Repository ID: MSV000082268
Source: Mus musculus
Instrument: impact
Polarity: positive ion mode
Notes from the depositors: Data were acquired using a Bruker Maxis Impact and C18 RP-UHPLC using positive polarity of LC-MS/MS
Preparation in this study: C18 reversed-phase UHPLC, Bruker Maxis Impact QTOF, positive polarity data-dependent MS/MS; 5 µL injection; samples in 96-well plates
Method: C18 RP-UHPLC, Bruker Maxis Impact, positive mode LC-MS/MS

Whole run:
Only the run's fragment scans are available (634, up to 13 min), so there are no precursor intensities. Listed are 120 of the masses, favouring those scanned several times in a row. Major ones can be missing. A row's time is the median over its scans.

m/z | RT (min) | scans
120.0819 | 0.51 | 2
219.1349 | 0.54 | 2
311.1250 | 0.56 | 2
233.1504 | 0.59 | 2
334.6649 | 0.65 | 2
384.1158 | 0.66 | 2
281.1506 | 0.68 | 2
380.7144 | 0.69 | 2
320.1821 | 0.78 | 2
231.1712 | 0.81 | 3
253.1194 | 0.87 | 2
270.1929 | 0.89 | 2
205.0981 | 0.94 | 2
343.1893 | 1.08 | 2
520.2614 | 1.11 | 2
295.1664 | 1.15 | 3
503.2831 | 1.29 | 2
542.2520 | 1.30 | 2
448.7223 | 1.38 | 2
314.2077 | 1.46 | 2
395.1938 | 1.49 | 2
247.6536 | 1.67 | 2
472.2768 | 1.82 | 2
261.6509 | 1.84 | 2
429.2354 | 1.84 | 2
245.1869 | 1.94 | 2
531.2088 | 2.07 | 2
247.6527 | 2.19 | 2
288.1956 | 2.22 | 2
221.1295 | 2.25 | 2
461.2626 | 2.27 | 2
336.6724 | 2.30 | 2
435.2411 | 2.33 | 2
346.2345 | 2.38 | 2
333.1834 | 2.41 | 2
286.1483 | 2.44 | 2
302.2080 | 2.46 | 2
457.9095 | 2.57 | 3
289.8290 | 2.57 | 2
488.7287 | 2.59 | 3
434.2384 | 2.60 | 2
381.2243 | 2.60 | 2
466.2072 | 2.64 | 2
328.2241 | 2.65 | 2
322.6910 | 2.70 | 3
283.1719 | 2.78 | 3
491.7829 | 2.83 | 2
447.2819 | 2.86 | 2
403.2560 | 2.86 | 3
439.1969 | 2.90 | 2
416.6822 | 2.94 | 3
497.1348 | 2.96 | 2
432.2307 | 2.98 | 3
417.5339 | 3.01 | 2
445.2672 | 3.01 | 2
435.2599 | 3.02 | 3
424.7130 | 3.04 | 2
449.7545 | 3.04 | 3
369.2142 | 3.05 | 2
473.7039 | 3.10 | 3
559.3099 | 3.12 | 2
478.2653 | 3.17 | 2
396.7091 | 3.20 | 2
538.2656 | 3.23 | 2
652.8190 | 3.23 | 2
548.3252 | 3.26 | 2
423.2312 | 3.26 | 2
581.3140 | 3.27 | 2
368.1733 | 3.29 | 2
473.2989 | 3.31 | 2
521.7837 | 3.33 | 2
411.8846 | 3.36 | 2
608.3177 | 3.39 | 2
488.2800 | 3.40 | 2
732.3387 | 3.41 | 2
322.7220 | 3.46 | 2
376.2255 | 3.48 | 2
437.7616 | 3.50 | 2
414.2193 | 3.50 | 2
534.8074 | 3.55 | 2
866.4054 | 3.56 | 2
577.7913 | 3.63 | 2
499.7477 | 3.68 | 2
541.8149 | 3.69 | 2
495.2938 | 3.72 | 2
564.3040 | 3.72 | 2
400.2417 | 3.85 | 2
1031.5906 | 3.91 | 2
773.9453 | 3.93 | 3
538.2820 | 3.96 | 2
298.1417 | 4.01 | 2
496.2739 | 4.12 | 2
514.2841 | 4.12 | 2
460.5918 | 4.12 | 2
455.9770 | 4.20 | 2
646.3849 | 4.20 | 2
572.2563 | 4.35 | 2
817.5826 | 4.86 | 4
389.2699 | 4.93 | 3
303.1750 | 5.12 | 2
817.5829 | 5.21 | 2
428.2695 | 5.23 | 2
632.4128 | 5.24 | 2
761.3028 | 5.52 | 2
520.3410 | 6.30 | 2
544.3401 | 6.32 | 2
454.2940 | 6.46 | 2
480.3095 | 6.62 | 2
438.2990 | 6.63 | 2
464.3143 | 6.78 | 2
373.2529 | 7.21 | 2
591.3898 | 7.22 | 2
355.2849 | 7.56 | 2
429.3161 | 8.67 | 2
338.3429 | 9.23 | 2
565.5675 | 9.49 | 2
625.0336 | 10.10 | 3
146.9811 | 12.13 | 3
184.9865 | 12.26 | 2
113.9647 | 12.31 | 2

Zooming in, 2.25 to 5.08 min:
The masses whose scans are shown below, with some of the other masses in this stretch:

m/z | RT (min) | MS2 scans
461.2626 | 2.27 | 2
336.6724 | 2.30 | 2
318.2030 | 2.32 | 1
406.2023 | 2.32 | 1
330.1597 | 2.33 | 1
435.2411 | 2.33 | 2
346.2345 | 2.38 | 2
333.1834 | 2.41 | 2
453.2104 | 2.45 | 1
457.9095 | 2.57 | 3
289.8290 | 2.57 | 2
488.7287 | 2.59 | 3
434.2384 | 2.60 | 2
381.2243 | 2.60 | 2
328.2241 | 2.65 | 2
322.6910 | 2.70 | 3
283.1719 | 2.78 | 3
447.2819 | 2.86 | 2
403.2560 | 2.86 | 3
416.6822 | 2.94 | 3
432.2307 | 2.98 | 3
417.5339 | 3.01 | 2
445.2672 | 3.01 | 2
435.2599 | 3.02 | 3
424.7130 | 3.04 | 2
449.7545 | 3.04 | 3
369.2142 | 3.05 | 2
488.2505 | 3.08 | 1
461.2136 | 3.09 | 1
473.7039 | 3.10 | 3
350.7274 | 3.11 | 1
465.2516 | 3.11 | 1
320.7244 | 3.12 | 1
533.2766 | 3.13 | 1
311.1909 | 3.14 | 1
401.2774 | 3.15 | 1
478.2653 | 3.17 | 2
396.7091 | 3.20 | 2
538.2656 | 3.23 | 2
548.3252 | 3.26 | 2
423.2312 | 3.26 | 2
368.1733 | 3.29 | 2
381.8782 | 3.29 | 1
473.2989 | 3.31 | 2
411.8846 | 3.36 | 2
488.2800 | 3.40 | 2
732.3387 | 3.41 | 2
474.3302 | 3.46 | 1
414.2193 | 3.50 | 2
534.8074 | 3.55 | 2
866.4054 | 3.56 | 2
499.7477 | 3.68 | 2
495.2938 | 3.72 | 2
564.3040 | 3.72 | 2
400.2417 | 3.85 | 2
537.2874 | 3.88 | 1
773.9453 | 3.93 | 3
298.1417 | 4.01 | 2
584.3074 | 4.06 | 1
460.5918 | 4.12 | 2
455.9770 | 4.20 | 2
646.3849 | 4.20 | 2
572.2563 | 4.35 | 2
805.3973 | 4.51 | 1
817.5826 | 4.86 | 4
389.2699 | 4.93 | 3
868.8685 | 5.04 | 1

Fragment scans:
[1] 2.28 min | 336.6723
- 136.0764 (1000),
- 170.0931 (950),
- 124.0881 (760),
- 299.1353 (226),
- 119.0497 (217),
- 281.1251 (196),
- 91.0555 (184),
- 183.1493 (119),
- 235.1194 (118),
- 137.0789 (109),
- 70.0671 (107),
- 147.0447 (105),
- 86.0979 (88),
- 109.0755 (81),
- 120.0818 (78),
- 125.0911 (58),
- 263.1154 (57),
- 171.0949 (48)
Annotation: By mass alone: 91.0555 C7H7+.

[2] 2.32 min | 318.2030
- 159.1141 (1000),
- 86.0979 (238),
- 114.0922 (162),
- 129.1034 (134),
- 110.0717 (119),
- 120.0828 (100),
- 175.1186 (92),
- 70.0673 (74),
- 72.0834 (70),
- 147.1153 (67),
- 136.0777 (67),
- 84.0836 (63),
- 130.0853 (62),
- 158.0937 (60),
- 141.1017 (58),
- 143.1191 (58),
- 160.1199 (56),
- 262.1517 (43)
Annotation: Ion C14H28N3O5+, likely [M+H]+ of C14H27N3O5; structure open. Confidence 0.93. Likely class: Carboxylic acids and derivatives. This scan alone may not settle the call.
Peak formulas, by exact mass: 86.0979 C5H12N+; 110.0717 C5H8N3+; 114.0922 C6H12NO+; 143.1191 C7H15N2O+ (loss of C7H13NO4); 158.0937 C6H12N3O2+ (loss of C8H16O3); 159.1141 C7H15N2O2+ (loss of C7H13NO3)
Candidates for C14H27N3O5 [M+H]+, with the chance of each: Ser-Val-Leu, CC(C)CC(NC(=O)C(NC(=O)C(N)CO)C(C)C)C(=O)O 7%; Ser-Val-Ile, CCC(C)C(NC(=O)C(NC(=O)C(N)CO)C(C)C)C(=O)O 5%; other 88%

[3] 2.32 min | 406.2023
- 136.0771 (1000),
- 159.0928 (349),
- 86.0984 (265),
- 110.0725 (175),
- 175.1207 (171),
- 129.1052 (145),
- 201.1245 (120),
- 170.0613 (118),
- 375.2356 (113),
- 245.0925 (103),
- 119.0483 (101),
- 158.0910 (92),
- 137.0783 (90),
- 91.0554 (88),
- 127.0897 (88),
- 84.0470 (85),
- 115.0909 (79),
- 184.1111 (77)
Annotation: By mass alone: 159.0928 C10H11N2+, 91.0554 C7H7+.

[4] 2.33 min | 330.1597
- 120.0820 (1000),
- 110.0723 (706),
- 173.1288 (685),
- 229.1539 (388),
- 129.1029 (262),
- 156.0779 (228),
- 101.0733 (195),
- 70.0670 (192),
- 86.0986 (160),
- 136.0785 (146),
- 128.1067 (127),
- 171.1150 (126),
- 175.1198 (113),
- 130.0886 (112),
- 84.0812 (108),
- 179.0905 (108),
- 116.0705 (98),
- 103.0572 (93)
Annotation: By mass alone: 156.0779 C6H10N3O2+, 84.0812 C5H10N+.

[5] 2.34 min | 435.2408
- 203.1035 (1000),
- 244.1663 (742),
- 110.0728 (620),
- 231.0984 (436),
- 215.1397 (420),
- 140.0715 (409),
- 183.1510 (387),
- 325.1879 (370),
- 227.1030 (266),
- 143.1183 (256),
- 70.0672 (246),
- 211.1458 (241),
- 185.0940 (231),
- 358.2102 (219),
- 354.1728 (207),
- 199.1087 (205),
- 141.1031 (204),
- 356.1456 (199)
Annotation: By mass alone: 141.1031 C7H13N2O+, 140.0715 C7H10NO2+.

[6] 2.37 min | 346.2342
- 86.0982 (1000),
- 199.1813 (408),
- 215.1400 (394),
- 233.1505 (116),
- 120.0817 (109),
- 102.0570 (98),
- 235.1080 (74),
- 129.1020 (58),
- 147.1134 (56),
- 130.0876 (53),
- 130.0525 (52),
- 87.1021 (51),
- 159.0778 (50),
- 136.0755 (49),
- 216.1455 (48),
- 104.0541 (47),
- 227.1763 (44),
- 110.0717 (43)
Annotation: Ion C16H32N3O5+, likely [M+H]+ of C16H31N3O5; structure open. Confidence 0.92. Likely class: Polypeptides. This scan alone may not settle the call.
Peak formulas, by exact mass: 110.0717 C5H8N3+; 130.0876 C6H12NO2+; 147.1134 C6H15N2O2+ (loss of C10H17NO3); 159.0778 C6H11N2O3+ (loss of C10H21NO2); 199.1813 C11H23N2O+ (loss of C5H9NO4); 215.1400 C10H19N2O3+ (loss of C6H13NO2); 227.1763 C12H23N2O2+ (loss of C4H9NO3); 233.1505 C10H21N2O4+ (loss of C6H11NO)

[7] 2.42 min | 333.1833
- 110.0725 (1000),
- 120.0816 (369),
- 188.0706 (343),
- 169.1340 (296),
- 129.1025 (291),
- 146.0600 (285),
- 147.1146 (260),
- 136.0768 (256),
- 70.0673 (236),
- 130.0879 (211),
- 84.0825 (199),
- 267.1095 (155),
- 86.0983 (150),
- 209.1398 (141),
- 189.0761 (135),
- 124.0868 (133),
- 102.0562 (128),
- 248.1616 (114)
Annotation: By mass alone: 102.0562 C4H8NO2+.

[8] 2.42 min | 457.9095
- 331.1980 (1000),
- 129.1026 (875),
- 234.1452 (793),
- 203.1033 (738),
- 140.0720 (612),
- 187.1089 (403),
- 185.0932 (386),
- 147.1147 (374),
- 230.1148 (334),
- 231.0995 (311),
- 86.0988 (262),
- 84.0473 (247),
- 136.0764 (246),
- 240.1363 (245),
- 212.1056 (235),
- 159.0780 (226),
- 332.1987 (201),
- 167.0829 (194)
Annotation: By mass alone: 167.0829 C8H11N2O2+, 140.0720 C7H10NO2+.

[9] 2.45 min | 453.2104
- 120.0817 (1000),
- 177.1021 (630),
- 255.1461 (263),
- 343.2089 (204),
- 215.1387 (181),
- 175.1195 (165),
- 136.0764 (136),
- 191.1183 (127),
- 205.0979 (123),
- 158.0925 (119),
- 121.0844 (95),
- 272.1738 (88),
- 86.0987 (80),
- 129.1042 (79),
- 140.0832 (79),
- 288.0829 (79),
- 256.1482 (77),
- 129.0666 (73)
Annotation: By mass alone: 129.0666 C5H9N2O2+. Tentative formulas, best first: C19H29N6O7+ 0.09.

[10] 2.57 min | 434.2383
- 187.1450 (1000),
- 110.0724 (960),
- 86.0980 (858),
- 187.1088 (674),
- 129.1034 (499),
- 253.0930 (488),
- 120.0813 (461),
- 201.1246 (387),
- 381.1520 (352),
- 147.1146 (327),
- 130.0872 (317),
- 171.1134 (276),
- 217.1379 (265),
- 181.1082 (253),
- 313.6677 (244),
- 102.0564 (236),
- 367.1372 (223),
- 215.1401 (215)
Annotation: By mass alone: 130.0872 C6H12NO2+.

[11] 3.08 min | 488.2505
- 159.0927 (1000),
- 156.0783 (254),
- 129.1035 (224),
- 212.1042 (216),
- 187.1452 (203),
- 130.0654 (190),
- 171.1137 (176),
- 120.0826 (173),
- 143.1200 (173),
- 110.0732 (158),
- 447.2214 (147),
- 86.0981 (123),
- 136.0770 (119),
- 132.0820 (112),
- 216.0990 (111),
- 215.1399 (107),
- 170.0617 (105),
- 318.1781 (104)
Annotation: By mass alone: 159.0927 C10H11N2+, 132.0820 C9H10N+, 130.0654 C9H8N+.

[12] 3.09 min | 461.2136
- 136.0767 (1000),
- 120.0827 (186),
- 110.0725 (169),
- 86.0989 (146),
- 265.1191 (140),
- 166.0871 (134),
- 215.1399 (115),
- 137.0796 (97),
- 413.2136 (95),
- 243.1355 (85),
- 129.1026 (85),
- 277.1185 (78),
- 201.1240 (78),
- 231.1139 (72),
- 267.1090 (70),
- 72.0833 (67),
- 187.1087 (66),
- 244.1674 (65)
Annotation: No annotation.

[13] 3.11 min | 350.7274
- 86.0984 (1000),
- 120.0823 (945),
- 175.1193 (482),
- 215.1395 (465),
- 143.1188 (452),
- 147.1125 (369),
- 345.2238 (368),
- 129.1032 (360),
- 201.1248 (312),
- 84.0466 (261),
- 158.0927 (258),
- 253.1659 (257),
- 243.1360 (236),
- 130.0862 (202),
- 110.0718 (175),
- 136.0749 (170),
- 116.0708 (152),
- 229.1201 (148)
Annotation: By mass alone: 143.1188 C7H15N2O+, 116.0708 C5H10NO2+, 110.0718 C5H8N3+.

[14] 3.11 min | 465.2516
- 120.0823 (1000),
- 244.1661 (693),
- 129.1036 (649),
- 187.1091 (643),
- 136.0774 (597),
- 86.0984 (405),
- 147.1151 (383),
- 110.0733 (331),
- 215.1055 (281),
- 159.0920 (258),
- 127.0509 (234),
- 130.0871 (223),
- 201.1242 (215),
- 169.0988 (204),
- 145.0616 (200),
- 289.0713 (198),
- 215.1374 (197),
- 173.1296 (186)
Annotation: By mass alone: 173.1296 C8H17N2O2+, 159.0920 C10H11N2+, 145.0616 C5H9N2O3+, 130.0871 C6H12NO2+, 127.0509 C5H7N2O2+.

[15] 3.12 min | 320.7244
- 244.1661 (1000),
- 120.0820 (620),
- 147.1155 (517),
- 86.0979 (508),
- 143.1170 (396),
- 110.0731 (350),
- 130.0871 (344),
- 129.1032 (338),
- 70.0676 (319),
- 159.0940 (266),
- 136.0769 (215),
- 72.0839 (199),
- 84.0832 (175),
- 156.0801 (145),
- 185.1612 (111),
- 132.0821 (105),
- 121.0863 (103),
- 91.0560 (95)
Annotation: No annotation.

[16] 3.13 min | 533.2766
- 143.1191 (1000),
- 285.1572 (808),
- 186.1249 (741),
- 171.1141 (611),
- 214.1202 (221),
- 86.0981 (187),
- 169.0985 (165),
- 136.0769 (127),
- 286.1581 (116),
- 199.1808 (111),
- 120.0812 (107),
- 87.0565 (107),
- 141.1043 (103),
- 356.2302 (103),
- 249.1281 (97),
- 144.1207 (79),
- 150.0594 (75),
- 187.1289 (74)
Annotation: Ion formula probably C22H41N6O7S+. Confidence 0.65.
Peak formulas, by exact mass: 87.0565 C3H7N2O+; 143.1191 C7H15N2O+; 150.0594 C5H12NO2S+; 169.0985 C8H13N2O2+; 171.1141 C8H15N2O2+; 186.1249 C8H16N3O2+; 199.1808 C11H23N2O+; 214.1202 C9H16N3O3+; 285.1572 C12H21N4O4+; 356.2302 C16H30N5O4+ (loss of C6H11NO3S)

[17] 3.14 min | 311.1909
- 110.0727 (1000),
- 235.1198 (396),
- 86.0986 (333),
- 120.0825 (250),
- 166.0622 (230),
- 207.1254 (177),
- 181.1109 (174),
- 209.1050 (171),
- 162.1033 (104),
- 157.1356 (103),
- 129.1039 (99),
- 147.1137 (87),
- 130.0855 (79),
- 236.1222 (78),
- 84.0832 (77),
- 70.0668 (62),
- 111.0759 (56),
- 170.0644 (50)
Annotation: By mass alone: 162.1033 C9H12N3+.

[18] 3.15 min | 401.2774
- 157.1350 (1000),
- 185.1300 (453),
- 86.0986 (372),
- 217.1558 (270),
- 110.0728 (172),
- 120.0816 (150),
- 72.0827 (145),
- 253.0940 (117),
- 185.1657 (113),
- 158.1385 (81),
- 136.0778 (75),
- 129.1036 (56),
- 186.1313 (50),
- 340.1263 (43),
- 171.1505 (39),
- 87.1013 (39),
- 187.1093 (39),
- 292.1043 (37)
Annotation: Ion C19H37N4O5+, likely [M+H]+ of C19H36N4O5; structure open. This scan alone may not settle the call. Confidence 0.89.
Peak formulas, by exact mass: 110.0728 C5H8N3+; 157.1350 C8H17N2O+; 185.1300 C9H17N2O2+; 185.1657 C10H21N2O+; 217.1558 C10H21N2O3+ (loss of C9H16N2O2)

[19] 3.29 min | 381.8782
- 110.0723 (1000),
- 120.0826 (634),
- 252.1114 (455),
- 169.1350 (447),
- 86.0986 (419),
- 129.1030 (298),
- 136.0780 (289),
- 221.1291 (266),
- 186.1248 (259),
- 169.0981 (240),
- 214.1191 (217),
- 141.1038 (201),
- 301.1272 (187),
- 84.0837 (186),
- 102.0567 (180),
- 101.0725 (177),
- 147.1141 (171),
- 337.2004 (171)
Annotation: By mass alone: 169.1350 C9H17N2O+, 169.0981 C8H13N2O2+, 147.1141 C6H15N2O2+, 141.1038 C7H13N2O+.

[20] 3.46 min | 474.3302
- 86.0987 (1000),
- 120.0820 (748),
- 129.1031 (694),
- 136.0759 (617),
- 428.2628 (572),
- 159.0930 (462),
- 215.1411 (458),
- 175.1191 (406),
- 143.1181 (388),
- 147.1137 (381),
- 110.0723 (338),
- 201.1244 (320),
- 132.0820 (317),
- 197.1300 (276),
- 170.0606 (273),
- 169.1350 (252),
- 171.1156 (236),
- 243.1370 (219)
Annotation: By mass alone: 169.1350 C9H17N2O+, 159.0930 C10H11N2+, 147.1137 C6H15N2O2+, 132.0820 C9H10N+.

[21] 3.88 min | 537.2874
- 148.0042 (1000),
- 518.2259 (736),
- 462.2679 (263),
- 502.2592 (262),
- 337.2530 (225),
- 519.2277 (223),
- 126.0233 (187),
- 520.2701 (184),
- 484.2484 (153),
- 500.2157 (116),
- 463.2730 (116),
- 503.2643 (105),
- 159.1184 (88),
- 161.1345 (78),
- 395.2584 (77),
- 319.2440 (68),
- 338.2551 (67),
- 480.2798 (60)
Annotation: Ion formula probably C27H46NaO7S+.

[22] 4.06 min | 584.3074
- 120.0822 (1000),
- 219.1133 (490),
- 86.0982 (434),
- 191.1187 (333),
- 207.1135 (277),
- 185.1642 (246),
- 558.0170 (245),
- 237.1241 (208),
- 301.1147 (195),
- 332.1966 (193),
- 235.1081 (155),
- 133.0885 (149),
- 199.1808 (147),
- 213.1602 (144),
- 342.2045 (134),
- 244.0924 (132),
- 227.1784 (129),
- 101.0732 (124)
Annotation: Unknown.

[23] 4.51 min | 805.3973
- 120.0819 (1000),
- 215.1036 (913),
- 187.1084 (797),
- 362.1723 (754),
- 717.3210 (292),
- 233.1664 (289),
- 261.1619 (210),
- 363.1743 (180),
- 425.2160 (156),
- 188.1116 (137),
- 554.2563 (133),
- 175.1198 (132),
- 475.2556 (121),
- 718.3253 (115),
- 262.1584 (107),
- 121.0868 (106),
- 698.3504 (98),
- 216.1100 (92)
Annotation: Not annotated.

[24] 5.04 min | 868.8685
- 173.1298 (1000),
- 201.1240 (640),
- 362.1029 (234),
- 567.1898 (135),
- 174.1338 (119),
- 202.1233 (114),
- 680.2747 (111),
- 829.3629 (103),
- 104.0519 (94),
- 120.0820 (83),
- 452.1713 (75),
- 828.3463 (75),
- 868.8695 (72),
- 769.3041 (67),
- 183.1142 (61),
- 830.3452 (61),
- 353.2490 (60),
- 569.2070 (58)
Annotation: By mass alone: 173.1298 C8H17N2O2+.

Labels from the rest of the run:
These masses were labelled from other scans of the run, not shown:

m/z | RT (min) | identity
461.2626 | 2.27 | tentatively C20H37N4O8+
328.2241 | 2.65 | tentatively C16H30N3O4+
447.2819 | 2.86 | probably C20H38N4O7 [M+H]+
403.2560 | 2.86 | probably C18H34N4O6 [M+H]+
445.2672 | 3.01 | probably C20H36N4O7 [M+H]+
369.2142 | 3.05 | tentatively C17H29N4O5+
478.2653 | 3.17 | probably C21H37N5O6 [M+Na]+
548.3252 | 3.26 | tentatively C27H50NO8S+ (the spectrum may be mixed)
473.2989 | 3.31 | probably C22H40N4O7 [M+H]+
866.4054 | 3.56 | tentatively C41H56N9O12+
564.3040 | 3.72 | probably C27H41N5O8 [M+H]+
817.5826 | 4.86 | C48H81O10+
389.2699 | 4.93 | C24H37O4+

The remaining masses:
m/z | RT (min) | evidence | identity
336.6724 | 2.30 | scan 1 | unknown
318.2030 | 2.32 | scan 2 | probably C14H27N3O5 [M+H]+
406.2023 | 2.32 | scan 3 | unknown
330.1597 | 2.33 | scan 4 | unknown
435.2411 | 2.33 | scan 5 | unknown
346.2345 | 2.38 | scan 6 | probably C16H31N3O5 [M+H]+
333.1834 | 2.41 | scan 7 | unknown
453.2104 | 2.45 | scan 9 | unknown
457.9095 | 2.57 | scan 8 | unknown
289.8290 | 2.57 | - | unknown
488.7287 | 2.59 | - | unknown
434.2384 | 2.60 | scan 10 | unknown
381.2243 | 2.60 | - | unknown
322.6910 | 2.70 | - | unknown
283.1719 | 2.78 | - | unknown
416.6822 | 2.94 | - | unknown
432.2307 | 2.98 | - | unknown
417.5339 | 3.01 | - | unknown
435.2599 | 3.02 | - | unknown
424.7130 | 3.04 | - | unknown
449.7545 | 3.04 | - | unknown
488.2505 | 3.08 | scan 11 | unknown
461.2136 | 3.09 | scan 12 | unknown
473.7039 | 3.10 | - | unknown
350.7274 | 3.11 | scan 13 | unknown
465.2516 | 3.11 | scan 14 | unknown
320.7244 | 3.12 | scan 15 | unknown
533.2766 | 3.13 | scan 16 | tentatively C22H41N6O7S+
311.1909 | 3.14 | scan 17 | unknown
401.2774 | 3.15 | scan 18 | probably C19H36N4O5 [M+H]+
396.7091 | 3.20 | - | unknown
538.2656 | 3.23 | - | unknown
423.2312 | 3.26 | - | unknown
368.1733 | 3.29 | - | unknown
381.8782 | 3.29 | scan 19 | unknown
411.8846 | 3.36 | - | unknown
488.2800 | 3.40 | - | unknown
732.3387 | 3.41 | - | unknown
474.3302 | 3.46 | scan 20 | unknown
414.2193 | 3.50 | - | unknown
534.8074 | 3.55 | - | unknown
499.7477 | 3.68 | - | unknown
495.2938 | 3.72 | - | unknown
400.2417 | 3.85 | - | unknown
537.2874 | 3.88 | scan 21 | tentatively C27H46NaO7S+
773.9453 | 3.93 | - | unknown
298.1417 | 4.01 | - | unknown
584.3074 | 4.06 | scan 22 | unknown
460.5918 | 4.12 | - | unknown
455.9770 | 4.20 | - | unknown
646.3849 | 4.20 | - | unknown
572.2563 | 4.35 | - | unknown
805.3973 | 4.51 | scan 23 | unknown
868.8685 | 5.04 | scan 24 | unknown